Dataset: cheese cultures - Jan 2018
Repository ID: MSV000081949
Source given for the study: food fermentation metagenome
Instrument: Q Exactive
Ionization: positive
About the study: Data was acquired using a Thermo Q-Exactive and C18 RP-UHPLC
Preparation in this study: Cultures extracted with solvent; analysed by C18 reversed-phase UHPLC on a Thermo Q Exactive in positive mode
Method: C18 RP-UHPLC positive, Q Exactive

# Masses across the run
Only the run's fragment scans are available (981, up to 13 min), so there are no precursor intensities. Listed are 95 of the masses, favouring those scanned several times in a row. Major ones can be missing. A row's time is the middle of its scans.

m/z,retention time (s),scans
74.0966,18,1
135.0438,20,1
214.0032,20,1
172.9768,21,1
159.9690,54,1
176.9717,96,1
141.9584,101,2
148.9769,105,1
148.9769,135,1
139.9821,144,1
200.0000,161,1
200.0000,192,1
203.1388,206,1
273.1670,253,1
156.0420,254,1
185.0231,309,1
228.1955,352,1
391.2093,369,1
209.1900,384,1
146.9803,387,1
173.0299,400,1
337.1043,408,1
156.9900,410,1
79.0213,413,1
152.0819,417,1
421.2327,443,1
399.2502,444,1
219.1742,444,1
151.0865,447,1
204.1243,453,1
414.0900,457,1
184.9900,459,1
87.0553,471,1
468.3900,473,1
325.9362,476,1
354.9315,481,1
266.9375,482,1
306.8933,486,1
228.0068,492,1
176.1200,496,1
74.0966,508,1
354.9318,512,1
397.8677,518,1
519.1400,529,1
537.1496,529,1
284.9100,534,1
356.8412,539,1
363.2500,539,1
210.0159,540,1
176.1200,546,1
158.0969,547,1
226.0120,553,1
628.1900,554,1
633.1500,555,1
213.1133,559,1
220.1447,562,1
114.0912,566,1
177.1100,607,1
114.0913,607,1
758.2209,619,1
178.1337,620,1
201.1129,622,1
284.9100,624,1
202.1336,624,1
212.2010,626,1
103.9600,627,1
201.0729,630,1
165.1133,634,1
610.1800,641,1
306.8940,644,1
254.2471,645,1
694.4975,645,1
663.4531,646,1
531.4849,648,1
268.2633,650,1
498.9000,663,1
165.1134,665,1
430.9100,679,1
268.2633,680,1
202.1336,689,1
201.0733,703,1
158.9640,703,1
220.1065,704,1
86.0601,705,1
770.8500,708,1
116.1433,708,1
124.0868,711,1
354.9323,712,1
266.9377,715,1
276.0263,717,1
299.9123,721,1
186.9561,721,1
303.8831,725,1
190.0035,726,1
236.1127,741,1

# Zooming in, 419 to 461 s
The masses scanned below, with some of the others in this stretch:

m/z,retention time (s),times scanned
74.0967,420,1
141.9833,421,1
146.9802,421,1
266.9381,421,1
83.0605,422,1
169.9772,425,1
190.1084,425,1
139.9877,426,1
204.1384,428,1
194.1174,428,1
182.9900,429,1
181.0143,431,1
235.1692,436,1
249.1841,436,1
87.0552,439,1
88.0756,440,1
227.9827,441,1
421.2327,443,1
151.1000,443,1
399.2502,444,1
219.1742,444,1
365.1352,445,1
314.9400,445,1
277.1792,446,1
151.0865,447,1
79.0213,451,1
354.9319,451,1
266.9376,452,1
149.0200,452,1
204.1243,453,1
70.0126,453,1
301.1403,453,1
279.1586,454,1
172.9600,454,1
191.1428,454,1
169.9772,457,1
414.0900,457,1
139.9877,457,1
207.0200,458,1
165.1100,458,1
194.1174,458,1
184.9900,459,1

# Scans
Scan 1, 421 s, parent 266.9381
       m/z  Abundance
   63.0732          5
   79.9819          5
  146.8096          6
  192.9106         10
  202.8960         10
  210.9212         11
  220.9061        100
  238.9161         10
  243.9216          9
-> Likely inorganic or metal-containing ion.

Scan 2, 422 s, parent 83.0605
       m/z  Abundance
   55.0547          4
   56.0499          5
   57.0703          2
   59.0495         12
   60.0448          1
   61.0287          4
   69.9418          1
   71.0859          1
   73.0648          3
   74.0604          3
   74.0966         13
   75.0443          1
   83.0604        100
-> Best ion formula, uncertain: C4H7N2+.

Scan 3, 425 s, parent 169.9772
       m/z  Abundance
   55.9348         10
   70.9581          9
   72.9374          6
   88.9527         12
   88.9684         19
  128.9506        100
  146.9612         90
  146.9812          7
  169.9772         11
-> Likely inorganic or metal-containing ion.

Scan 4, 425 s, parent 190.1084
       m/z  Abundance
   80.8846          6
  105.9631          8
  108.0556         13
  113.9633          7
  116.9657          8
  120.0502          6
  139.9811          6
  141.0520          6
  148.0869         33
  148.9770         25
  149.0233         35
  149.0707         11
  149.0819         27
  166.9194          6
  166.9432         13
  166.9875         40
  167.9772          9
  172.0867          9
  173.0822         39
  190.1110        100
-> Precursor loses NH3 to 173.0822.

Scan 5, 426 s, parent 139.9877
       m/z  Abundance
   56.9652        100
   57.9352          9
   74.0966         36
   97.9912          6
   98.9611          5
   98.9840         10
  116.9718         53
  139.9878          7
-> Likely inorganic or metal-containing ion.

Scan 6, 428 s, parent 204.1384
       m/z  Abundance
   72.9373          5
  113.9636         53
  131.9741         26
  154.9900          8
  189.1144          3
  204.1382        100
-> Best ion formula, uncertain: C13H18NO+. This spectrum alone may not be enough to confirm it.

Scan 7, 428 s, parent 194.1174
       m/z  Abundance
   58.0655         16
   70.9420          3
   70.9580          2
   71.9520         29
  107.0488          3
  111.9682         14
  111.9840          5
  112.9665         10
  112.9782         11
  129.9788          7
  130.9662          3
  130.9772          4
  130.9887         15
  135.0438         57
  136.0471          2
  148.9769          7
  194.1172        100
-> Likely formula C11H16NO2 ([M]+, ion C11H16NO2+).

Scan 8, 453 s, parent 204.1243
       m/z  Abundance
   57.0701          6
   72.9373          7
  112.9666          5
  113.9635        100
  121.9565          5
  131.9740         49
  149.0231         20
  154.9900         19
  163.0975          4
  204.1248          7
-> Best ion formula, uncertain: C10H14N5+. This spectrum alone may not be enough to confirm it. Some main peaks are unassigned, so the spectrum may be mixed.

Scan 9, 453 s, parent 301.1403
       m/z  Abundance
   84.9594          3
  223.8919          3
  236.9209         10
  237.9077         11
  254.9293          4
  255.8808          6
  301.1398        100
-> Best ion formula, uncertain: C16H22NaO4+. A better scan would help confirm this.

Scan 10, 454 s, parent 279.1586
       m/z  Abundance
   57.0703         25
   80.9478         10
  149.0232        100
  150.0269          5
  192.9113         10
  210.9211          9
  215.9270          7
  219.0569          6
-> Ranked ion formulas (unconfirmed): C16H23O4+ 0.37.

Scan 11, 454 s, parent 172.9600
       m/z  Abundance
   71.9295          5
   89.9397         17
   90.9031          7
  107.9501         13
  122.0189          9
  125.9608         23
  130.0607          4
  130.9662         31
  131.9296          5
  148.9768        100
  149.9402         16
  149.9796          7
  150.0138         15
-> Likely inorganic or metal-containing ion.

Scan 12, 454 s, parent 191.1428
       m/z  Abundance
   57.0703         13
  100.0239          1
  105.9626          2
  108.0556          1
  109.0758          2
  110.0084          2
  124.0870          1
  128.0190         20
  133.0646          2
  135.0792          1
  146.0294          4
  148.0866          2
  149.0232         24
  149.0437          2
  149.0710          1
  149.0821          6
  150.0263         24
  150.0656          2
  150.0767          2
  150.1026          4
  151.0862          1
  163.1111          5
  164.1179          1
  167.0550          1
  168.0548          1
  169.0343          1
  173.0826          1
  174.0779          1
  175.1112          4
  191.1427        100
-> Best ion formula, uncertain: C13H19O+. Possibly formed in the source.

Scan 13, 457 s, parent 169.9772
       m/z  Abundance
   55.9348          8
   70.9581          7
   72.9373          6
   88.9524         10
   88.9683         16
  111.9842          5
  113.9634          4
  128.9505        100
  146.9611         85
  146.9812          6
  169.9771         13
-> Likely inorganic or metal-containing ion.

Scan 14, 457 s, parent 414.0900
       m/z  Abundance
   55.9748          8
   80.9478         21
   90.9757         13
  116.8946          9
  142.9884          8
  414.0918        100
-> Likely inorganic or metal-containing ion.

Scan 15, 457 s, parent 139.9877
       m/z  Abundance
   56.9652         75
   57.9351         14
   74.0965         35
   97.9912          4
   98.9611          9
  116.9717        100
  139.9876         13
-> Likely inorganic or metal-containing ion.

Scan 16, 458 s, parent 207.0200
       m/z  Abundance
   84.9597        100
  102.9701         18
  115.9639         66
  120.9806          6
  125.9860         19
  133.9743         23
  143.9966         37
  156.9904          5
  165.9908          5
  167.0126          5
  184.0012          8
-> Likely inorganic or metal-containing ion.

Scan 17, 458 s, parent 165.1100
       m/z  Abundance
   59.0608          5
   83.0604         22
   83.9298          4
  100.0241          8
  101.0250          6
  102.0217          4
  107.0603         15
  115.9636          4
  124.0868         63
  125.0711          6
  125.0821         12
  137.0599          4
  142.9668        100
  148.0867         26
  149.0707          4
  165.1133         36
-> Unassigned.

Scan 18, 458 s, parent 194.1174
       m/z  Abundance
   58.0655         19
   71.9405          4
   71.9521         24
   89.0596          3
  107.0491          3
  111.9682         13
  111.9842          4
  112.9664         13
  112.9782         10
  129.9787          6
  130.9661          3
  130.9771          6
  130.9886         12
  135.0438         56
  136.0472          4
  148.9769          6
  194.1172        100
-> Likely formula C11H16NO2 ([M]+, ion C11H16NO2+).

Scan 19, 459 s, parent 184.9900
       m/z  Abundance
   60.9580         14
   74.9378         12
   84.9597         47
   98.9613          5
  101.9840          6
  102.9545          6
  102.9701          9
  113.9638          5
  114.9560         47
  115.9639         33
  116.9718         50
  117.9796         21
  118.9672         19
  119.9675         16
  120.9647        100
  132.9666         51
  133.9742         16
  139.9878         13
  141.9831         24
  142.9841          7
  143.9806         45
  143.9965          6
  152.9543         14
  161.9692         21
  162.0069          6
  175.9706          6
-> Likely inorganic or metal-containing ion.

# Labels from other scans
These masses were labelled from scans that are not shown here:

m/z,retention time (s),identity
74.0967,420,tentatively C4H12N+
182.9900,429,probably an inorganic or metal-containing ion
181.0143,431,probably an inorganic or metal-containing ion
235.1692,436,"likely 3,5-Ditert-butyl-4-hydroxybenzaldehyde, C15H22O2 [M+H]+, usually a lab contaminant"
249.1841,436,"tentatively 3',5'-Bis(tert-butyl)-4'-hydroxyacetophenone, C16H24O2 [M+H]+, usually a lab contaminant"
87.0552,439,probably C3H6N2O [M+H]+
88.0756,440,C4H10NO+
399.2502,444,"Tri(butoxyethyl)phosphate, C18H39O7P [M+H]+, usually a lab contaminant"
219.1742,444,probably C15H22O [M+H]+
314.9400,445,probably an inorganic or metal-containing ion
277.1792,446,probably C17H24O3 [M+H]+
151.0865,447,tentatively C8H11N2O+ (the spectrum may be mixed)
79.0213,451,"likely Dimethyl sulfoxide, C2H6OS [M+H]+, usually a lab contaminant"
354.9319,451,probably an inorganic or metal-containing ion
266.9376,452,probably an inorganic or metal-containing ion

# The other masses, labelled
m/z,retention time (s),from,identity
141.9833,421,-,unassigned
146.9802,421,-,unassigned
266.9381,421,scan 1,probably an inorganic or metal-containing ion
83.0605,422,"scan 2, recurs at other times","tentatively C4H7N2+ (perhaps background, or a peak's tail)"
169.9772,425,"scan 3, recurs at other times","probably an inorganic or metal-containing ion (perhaps background, or a peak's tail)"
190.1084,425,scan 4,unassigned
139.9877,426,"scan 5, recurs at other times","probably an inorganic or metal-containing ion (perhaps background, or a peak's tail)"
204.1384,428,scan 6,tentatively C13H18NO+
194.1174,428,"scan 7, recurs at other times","probably C11H16NO2 [M]+ (perhaps background, or a peak's tail)"
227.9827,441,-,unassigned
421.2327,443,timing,"probably [M+Na]+ of the molecule that gives 399.2502 (Tri(butoxyethyl)phosphate), usually a lab contaminant"
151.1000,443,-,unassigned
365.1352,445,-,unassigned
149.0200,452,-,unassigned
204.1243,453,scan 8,tentatively C10H14N5+ (the spectrum may be mixed)
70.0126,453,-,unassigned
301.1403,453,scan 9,tentatively C16H22NaO4+
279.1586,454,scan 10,unassigned
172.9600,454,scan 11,probably an inorganic or metal-containing ion
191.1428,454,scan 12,tentatively C13H19O+
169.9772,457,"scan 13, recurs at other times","probably an inorganic or metal-containing ion (perhaps background, or a peak's tail)"
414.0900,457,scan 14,probably an inorganic or metal-containing ion
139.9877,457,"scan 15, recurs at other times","probably an inorganic or metal-containing ion (perhaps background, or a peak's tail)"
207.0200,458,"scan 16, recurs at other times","probably an inorganic or metal-containing ion (perhaps background, or a peak's tail)"
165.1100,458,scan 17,unassigned
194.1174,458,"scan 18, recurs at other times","probably C11H16NO2 [M]+ (perhaps background, or a peak's tail)"
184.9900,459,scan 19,probably an inorganic or metal-containing ion

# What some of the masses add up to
- At 444 s, 2 masses probably come from one molecule, Tri(butoxyethyl)phosphate (C18H39O7P), usually a lab contaminant: 399.2502 [M+H]+ and 421.2327 [M+Na]+.